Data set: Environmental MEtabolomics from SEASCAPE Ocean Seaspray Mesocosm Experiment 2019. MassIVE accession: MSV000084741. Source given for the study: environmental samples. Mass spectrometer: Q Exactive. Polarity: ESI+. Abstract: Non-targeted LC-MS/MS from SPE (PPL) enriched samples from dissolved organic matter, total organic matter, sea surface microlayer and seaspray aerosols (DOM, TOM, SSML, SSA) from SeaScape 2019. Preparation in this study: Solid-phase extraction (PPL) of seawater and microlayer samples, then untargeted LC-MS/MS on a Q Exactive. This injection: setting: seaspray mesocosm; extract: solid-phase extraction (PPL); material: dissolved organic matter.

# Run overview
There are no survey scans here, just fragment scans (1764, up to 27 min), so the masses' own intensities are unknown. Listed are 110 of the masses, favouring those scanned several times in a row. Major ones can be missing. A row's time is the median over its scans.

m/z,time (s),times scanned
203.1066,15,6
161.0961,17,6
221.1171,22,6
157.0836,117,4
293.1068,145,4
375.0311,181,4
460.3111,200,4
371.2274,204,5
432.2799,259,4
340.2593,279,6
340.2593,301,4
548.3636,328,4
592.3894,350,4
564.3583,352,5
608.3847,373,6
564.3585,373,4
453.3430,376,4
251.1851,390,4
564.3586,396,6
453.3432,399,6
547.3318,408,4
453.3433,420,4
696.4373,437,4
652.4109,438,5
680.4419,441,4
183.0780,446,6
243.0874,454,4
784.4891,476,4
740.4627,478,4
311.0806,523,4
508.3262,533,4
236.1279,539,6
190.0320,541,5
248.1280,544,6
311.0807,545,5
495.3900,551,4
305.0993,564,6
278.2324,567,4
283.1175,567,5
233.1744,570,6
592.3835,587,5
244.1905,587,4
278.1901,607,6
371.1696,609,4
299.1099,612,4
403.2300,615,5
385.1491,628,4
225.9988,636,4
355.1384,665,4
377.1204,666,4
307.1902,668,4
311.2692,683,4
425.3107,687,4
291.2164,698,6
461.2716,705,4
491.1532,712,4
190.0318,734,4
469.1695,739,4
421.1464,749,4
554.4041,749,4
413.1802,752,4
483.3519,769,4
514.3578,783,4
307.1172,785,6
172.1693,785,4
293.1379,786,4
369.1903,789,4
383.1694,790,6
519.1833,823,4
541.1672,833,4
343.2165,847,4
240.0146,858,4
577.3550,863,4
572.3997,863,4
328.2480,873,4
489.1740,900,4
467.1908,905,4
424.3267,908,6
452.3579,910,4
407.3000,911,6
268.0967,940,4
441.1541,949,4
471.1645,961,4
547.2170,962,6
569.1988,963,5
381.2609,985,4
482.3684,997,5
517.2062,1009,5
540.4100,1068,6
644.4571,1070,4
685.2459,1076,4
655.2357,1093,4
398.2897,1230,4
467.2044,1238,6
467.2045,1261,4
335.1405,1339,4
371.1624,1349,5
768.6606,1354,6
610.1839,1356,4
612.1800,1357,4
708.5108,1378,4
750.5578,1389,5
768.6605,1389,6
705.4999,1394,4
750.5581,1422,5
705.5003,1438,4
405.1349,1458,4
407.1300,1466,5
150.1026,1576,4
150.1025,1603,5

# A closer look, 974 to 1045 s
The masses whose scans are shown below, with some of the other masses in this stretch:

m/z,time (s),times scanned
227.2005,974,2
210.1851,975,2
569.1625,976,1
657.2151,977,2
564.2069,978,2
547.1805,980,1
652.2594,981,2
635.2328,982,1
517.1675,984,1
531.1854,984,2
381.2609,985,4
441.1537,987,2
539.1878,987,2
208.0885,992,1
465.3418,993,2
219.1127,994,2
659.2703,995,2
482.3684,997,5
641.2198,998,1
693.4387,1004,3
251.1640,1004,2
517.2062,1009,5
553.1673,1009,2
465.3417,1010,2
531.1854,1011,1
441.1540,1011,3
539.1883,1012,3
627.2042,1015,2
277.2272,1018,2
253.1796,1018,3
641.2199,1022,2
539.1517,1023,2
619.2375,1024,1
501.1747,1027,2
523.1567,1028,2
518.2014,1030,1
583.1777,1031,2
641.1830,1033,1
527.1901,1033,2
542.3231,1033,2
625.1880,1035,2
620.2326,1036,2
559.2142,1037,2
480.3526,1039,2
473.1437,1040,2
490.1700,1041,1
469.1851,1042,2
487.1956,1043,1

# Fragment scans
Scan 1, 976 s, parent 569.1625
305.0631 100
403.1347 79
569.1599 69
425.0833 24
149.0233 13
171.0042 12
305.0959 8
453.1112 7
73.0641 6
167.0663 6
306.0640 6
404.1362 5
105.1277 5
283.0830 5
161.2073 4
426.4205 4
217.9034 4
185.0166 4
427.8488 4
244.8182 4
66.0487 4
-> C27H30NaO12+; most likely C27H30O12 as [M+Na]+. No structure assigned. Confidence 0.96.
Peak assignments:
- 73.0641 C4H9O+
- 149.0233 C8H5O3+
- 305.0631 C13H14NaO7+
- 305.0959 C23H13O+
- 403.1347 C19H24NaO8+
- 425.0833 C20H18NaO9+
- 569.1599 precursor

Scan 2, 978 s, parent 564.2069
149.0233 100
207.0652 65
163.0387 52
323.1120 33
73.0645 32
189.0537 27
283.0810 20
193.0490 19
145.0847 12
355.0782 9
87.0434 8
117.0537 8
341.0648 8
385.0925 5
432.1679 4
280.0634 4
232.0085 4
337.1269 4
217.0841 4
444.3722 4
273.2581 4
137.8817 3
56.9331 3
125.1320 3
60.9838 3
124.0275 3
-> Comes out with scan 1, and together they fit one molecule, C27H30O12, as [M+Na]+ there and [M+NH4]+ here. That would make the ion C27H34NO12+.
Peak assignments:
- 73.0645 C4H9O+
- 87.0434 C4H7O2+
- 117.0537 C5H9O3+
- 149.0233 C8H5O3+
- 163.0387 C9H7O3+
- 189.0537 C11H9O3+
- 193.0490 C10H9O4+
- 207.0652 C11H11O4+
- 232.0085 C7H6NO8+
- 283.0810 C13H15O7+
- 323.1120 C16H19O7+
- 341.0648 C18H13O7+
- 385.0925 C20H17O8+

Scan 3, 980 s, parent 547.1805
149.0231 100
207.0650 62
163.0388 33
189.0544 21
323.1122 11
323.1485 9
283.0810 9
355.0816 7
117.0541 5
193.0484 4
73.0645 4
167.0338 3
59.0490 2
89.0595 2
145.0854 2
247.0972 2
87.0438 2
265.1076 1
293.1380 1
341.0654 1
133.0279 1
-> Elutes with scan 1, and the two masses fit one molecule, C27H30O12, as [M+Na]+ there and [M+H]+ here. That would make the ion C27H31O12+.
Peak assignments:
- 117.0541 C5H9O3+
- 149.0231 C8H5O3+
- 163.0388 C9H7O3+
- 189.0544 C11H9O3+
- 193.0484 C10H9O4+
- 207.0650 C11H11O4+
- 283.0810 C13H15O7+
- 323.1122 C16H19O7+
- 323.1485 C17H23O6+
- 355.0816 C19H15O7+

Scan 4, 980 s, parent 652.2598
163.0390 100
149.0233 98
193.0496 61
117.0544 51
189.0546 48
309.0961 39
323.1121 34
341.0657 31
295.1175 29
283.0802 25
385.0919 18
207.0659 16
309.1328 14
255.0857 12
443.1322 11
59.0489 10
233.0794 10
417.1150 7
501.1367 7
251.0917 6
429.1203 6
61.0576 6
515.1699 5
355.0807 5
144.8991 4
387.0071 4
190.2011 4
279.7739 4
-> C31H42NO14+; most likely C31H38O14 as [M+NH4]+. No structure assigned. Confidence 0.95.
Peak assignments:
- 59.0489 C3H7O+
- 117.0544 C5H9O3+
- 149.0233 C8H5O3+
- 163.0390 C9H7O3+
- 189.0546 C11H9O3+
- 193.0496 C10H9O4+
- 251.0917 C13H15O5+
- 255.0857 C12H15O6+
- 283.0802 C13H15O7+
- 295.1175 C15H19O6+
- 309.0961 C15H17O7+
- 309.1328 C16H21O6+
- 323.1121 C16H19O7+
- 341.0657 C18H13O7+
- 355.0807 C19H15O7+
- 385.0919 C20H17O8+
- 443.1322 C23H23O9+

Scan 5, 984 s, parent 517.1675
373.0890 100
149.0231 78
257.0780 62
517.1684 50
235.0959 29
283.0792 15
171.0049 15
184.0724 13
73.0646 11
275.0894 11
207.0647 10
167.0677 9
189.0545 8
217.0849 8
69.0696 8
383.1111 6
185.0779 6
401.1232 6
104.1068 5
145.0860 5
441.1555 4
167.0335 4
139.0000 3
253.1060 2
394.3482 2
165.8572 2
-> C24H30NaO11+; most likely C24H30O11 as [M+Na]+. No structure assigned. Confidence 0.93.
Peak assignments:
- 69.0696 C5H9+
- 73.0646 C4H9O+
- 145.0860 C7H13O3+
- 149.0231 C8H5O3+
- 167.0677 C7H12NaO3+
- 189.0545 C11H9O3+
- 207.0647 C11H11O4+
- 217.0849 C13H13O3+
- 235.0959 C13H15O4+
- 257.0780 C13H14NaO4+
- 275.0894 C13H16NaO5+
- 283.0792 C11H16NaO7+
- 373.0890 C17H18NaO8+
- 383.1111 C21H19O7+
- 401.1232 C21H21O8+
- 517.1684 precursor

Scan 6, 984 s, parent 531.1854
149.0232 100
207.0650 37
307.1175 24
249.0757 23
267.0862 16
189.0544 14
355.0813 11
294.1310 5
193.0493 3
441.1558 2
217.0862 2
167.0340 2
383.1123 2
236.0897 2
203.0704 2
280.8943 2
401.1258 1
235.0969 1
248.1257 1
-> Tentative composition C27H31O11+. Confidence 0.53.
Peak assignments:
- 149.0232 C8H5O3+
- 189.0544 C11H9O3+
- 207.0650 C11H11O4+
- 249.0757 C13H13O5+
- 267.0862 C13H15O6+
- 307.1175 C16H19O6+
- 355.0813 C19H15O7+

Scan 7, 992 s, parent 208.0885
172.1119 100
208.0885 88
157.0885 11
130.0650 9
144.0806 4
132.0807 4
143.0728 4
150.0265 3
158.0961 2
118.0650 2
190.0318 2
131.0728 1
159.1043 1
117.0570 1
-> C12H15ClN+; most likely C12H14ClN as [M+H]+. No structure assigned. Confidence 0.96.
Peak assignments:
- 130.0650 C9H8N+
- 132.0807 C9H10N+
- 144.0806 C10H10N+
- 172.1119 C12H14N+
- 208.0885 precursor

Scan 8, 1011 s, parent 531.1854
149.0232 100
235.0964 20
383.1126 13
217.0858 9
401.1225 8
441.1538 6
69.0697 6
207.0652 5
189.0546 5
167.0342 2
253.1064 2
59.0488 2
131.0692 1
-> Composition C27H31O11+; not identified further. Confidence 0.97.
Peak assignments:
- 69.0697 C5H9+
- 149.0232 C8H5O3+
- 189.0546 C11H9O3+
- 207.0652 C11H11O4+
- 217.0858 C13H13O3+
- 235.0964 C13H15O4+
- 383.1126 C21H19O7+
- 401.1225 C21H21O8+
- 441.1538 C24H25O8+

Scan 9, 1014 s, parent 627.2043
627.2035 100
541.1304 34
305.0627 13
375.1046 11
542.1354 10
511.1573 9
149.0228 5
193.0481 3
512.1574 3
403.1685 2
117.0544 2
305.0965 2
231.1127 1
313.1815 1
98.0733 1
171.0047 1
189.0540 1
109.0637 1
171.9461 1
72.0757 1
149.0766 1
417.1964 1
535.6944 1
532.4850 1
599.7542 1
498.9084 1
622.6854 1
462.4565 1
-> C30H36NaO13+; most likely C30H36O13 as [M+Na]+. No structure assigned. Confidence 0.94. Class: Carboxylic acids and derivatives.
Peak assignments:
- 109.0637 C7H9O+
- 117.0544 C5H9O3+
- 149.0228 C8H5O3+
- 189.0540 C11H9O3+
- 305.0627 C13H14NaO7+
- 305.0965 C23H13O+
- 375.1046 C17H20NaO8+
- 403.1685 C29H23O2+
- 511.1573 C25H28NaO10+
- 541.1304 C25H26NaO12+
- 627.2035 precursor

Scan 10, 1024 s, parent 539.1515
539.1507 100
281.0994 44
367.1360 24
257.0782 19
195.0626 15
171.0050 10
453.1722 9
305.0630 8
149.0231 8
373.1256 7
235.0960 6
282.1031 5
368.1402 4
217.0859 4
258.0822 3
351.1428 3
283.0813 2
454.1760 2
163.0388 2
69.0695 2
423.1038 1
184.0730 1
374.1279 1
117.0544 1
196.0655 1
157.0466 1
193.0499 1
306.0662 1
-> C26H28NaO11+; most likely C26H28O11 as [M+Na]+. No structure assigned. Confidence 0.85.
Candidates for C26H28O11 [M+Na]+, with the chance of each:
- O=C1OCCOCCOCCOC(=O)c2ccccc2C(=O)OCCOCCOC(=O)c2ccccc21 (in silico) (0.10)
- none of these (0.90)
Peak assignments:
- 149.0231 C8H5O3+
- 163.0388 C9H7O3+
- 195.0626 C8H12NaO4+
- 217.0859 C13H13O3+
- 235.0960 C13H15O4+
- 257.0782 C13H14NaO4+
- 281.0994 C12H18NaO6+
- 283.0813 C13H15O7+
- 305.0630 C13H14NaO7+
- 351.1428 C18H23O7+
- 373.1256 C18H22NaO7+
- 539.1507 precursor

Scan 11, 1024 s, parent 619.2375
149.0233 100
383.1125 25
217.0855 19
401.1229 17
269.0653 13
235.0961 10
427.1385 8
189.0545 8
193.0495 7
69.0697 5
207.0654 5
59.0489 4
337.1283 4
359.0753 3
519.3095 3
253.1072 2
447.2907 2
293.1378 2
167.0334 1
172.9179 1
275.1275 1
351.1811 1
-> Tentative composition C31H39O13+. Confidence 0.76.
Peak assignments:
- 59.0489 C3H7O+
- 69.0697 C5H9+
- 149.0233 C8H5O3+
- 189.0545 C11H9O3+
- 193.0495 C10H9O4+
- 207.0654 C11H11O4+
- 217.0855 C13H13O3+
- 235.0961 C13H15O4+
- 269.0653 C12H13O7+
- 383.1125 C21H19O7+
- 401.1229 C21H21O8+
- 427.1385 C23H23O8+

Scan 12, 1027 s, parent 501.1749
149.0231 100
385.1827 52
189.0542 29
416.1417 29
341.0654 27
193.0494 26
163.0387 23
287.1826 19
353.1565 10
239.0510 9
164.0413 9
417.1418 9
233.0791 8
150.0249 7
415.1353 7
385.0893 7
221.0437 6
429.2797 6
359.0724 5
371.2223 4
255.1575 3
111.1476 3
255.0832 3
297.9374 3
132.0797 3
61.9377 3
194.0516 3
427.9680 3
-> Tentative composition C26H29O10+. Confidence 0.69.
Peak assignments:
- 149.0231 C8H5O3+
- 163.0387 C9H7O3+
- 189.0542 C11H9O3+
- 193.0494 C10H9O4+
- 221.0437 C11H9O5+
- 341.0654 C18H13O7+

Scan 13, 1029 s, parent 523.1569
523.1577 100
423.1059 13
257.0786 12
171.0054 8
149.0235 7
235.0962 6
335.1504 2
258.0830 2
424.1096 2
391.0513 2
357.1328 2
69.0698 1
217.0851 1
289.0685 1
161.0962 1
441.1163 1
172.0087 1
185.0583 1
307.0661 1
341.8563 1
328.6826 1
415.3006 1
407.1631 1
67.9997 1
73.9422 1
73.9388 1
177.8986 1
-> C26H28NaO10+; most likely C26H28O10 as [M+Na]+. No structure assigned. Confidence 0.95.
Peak assignments:
- 69.0698 C5H9+
- 149.0235 C8H5O3+
- 161.0962 C11H13O+
- 217.0851 C13H13O3+
- 235.0962 C13H15O4+
- 257.0786 C13H14NaO4+
- 289.0685 C13H14NaO6+
- 307.0661 C11H15O10+
- 357.1328 C20H21O6+
- 423.1059 C23H19O8+
- 523.1577 precursor

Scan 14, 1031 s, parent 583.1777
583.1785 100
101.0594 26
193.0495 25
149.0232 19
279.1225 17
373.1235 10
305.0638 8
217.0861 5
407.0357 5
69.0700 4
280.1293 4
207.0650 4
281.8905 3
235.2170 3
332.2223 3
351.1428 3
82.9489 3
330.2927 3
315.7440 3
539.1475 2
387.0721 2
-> C28H32NaO12+; most likely C28H32O12 as [M+Na]+. No structure assigned. Confidence 0.86.
Peak assignments:
- 69.0700 C5H9+
- 101.0594 C5H9O2+
- 149.0232 C8H5O3+
- 193.0495 C10H9O4+
- 207.0650 C11H11O4+
- 217.0861 C13H13O3+
- 279.1225 C15H19O5+
- 280.1293 C15H20O5+•
- 351.1428 C18H23O7+
- 407.0357 C19H12NaO9+
- 583.1785 precursor

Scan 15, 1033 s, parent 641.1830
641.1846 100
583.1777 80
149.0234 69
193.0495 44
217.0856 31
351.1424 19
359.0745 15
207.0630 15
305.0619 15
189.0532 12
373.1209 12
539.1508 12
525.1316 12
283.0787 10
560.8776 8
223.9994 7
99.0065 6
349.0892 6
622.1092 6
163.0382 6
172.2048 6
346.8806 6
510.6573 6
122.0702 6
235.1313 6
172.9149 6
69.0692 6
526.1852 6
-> C30H34NaO14+; most likely C30H34O14 as [M+Na]+. No structure assigned. Confidence 0.79.
Peak assignments:
- 69.0692 C5H9+
- 99.0065 C4H3O3+
- 149.0234 C8H5O3+
- 163.0382 C9H7O3+
- 193.0495 C10H9O4+
- 207.0630 C9H12NaO4+
- 217.0856 C13H13O3+
- 283.0787 C11H16NaO7+
- 305.0619 C13H14NaO7+
- 349.0892 C15H18NaO8+
- 351.1424 C18H23O7+
- 359.0745 C18H15O8+
- 373.1209 C27H17O2+
- 539.1508 C26H28NaO11+
- 583.1777 C28H32NaO12+
- 641.1846 precursor

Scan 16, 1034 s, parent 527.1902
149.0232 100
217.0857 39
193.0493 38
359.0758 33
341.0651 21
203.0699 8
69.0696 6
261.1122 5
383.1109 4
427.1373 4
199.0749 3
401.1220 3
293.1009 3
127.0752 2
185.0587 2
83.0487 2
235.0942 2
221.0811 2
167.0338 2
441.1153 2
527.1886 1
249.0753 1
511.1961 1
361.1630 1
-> Tentative composition C28H31O10+. Confidence 0.69.
Peak assignments:
- 69.0696 C5H9+
- 149.0232 C8H5O3+
- 193.0493 C10H9O4+
- 203.0699 C12H11O3+
- 217.0857 C13H13O3+
- 261.1122 C15H17O4+
- 341.0651 C18H13O7+
- 359.0758 C18H15O8+
- 383.1109 C21H19O7+
- 527.1886 precursor

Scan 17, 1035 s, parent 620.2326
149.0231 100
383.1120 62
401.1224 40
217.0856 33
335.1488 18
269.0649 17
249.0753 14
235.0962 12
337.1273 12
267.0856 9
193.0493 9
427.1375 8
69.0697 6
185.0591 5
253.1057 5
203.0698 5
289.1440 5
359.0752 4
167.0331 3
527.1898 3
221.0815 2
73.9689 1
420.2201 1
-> C30H38NO13+; most likely C30H34O13 as [M+NH4]+. No structure assigned. Confidence 0.88.
Peak assignments:
- 69.0697 C5H9+
- 149.0231 C8H5O3+
- 185.0591 C12H9O2+
- 193.0493 C10H9O4+
- 203.0698 C12H11O3+
- 217.0856 C13H13O3+
- 235.0962 C13H15O4+
- 249.0753 C13H13O5+
- 267.0856 C13H15O6+
- 269.0649 C12H13O7+
- 335.1488 C18H23O6+
- 337.1273 C17H21O7+
- 383.1120 C21H19O7+
- 401.1224 C21H21O8+
- 427.1375 C23H23O8+

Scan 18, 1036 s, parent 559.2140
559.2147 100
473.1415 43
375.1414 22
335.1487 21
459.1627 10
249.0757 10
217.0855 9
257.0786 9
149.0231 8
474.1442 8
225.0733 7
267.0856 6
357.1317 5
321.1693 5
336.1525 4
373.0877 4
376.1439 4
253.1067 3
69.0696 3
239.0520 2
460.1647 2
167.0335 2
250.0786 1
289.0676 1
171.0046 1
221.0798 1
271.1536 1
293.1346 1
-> C27H36NaO11+; most likely C27H36O11 as [M+Na]+. No structure assigned. Confidence 0.86.
Peak assignments:
- 69.0696 C5H9+
- 149.0231 C8H5O3+
- 167.0335 C8H7O4+
- 217.0855 C13H13O3+
- 225.0733 C9H14NaO5+
- 239.0520 C9H12NaO6+
- 249.0757 C13H13O5+
- 253.1067 C13H17O5+
- 257.0786 C13H14NaO4+
- 267.0856 C13H15O6+
- 321.1693 C18H25O5+
- 335.1487 C18H23O6+
- 357.1317 C20H21O6+
- 373.0877 C17H18NaO8+
- 375.1414 C18H24NaO7+
- 459.1627 C22H28NaO9+
- 473.1415 C22H26NaO10+
- 559.2147 precursor

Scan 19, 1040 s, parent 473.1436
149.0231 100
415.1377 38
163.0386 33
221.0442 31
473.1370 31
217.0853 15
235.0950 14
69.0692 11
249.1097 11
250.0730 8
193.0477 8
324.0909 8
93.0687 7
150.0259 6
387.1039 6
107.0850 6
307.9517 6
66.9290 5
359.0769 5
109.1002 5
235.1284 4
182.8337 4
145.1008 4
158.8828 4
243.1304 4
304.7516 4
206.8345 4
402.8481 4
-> Tentative composition C24H25O10+. Confidence 0.72.
Candidates for C24H24O10 [M+H]+, with the chance of each:
- O=C1OCCOCCOC(=O)c2ccc(cc2)C(=O)OCCOCCOC(=O)c2ccc1cc2 (0.41)
- O=C1OCCOCCOC(=O)c2ccccc2C(=O)OCCOCCOC(=O)c2ccccc21 (0.10)
- none of these (0.49)
Peak assignments:
- 69.0692 C5H9+
- 107.0850 C8H11+
- 109.1002 C8H13+
- 145.1008 C11H13+
- 149.0231 C8H5O3+
- 163.0386 C9H7O3+
- 217.0853 C13H13O3+
- 221.0442 C11H9O5+
- 415.1377 C22H23O8+

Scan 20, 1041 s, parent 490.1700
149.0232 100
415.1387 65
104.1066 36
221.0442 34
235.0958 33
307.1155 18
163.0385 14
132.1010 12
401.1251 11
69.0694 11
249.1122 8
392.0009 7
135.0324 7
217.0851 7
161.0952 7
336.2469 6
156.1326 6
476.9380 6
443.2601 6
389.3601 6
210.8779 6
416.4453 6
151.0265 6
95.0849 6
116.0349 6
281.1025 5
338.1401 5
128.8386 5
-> Tentative composition C24H28NO10+. Confidence 0.64.
Peak assignments:
- 69.0694 C5H9+
- 95.0849 C7H11+
- 149.0232 C8H5O3+
- 161.0952 C11H13O+
- 163.0385 C9H7O3+
- 217.0851 C13H13O3+
- 221.0442 C11H9O5+
- 235.0958 C13H15O4+
- 249.1122 C14H17O4+
- 281.1025 C14H17O6+
- 401.1251 C24H19NO5+•
- 415.1387 C22H23O8+

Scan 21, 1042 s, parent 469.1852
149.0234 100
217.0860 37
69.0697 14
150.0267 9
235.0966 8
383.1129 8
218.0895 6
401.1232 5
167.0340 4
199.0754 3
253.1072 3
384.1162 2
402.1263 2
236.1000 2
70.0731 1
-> Tentative composition C26H29O8+. Confidence 0.58.
Peak assignments:
- 69.0697 C5H9+
- 149.0234 C8H5O3+
- 217.0860 C13H13O3+
- 235.0966 C13H15O4+
- 383.1129 C21H19O7+
- 401.1232 C21H21O8+

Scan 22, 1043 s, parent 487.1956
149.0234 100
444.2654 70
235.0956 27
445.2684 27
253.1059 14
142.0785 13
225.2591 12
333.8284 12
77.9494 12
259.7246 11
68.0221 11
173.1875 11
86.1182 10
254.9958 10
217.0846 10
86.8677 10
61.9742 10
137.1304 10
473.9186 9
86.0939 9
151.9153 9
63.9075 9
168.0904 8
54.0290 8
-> Composition C26H31O9+; not identified further. A better scan would help confirm this.

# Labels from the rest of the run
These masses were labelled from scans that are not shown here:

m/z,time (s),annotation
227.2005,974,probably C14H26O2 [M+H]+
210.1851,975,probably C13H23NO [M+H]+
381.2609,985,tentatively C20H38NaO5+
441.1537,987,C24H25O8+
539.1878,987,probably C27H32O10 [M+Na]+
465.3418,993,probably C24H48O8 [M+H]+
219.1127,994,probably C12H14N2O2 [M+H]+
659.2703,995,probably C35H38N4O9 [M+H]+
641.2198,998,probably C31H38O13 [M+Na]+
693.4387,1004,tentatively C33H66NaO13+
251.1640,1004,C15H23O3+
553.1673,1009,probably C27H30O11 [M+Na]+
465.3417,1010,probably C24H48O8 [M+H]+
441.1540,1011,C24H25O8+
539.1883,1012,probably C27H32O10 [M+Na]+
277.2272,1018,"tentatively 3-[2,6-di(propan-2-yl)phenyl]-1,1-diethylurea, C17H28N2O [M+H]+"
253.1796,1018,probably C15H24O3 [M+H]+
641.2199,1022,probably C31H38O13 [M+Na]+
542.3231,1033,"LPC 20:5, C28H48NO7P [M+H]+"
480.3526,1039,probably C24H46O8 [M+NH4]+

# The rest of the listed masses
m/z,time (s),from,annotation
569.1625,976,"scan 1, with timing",probably [M+Na]+ of the molecule that gives 564.2069 (C27H30O12)
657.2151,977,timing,probably [M+Na]+ of the molecule that gives 652.2594 (C31H38O14)
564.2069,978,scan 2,probably C27H30O12 [M+NH4]+
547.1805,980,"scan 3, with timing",probably [M+H]+ of the molecule that gives 564.2069 (C27H30O12)
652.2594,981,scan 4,probably C31H38O14 [M+NH4]+
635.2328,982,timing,probably [M+H]+ of the molecule that gives 652.2594 (C31H38O14)
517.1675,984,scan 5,probably C24H30O11 [M+Na]+
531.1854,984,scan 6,tentatively C27H31O11+
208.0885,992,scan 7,probably C12H14ClN [M+H]+
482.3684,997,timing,probably [M+NH4]+ of the molecule that gives 465.3418 (C24H48O8)
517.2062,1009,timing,probably [M+H]+ of the molecule that gives 539.1883 (C27H32O10)
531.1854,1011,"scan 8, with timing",probably [M+H]+ of the molecule that gives 553.1673 (C27H30O11)
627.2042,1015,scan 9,probably C30H36O13 [M+Na]+
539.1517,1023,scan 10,probably C26H28O11 [M+Na]+
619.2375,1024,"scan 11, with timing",probably [M+H]+ of the molecule that gives 641.2199 (C31H38O13)
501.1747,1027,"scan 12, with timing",probably [M+H]+ of the molecule that gives 523.1567 (C26H28O10)
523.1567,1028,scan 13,probably C26H28O10 [M+Na]+
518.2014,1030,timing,probably [M+NH4]+ of the molecule that gives 523.1567 (C26H28O10)
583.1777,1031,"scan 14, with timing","probably C28H32O12 [M+Na]+, though it may just be [M+H-2H2O]+ of the molecule that gives 641.1830 (C30H34O14)"
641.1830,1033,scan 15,probably C30H34O14 [M+Na]+
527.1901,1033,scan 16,tentatively C28H31O10+
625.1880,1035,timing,probably [M+Na]+ of the molecule that gives 620.2326 (C30H34O13)
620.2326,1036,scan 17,probably C30H34O13 [M+NH4]+
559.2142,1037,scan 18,probably C27H36O11 [M+Na]+
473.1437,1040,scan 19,tentatively C24H25O10+
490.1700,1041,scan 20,tentatively C24H28NO10+
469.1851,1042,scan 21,tentatively C26H29O8+
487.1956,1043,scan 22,probably C26H31O9+

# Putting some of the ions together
- At 978 s, 3 masses probably come from one molecule, C27H30O12: 564.2069 [M+NH4]+, 547.1805 [M+H]+ and 569.1625 [M+Na]+.
- At 981 s, 3 masses probably come from one molecule, C31H38O14: 652.2594 [M+NH4]+, 635.2328 [M+H]+ and 657.2151 [M+Na]+.
- At 993 s, 2 masses probably come from one molecule, C24H48O8: 465.3418 [M+H]+ and 482.3684 [M+NH4]+.
- At 1009 s, 2 masses probably come from one molecule, C27H30O11: 553.1673 [M+Na]+ and 531.1854 [M+H]+.
- At 1012 s, 2 masses probably come from one molecule, C27H32O10: 539.1883 [M+Na]+ and 517.2062 [M+H]+.
- At 1022 s, 2 masses probably come from one molecule, C31H38O13: 641.2199 [M+Na]+ and 619.2375 [M+H]+.
- At 1028 s, 3 masses probably come from one molecule, C26H28O10: 523.1567 [M+Na]+, 501.1747 [M+H]+ and 518.2014 [M+NH4]+.
- At 1036 s, 2 masses probably come from one molecule, C30H34O13: 620.2326 [M+NH4]+ and 625.1880 [M+Na]+.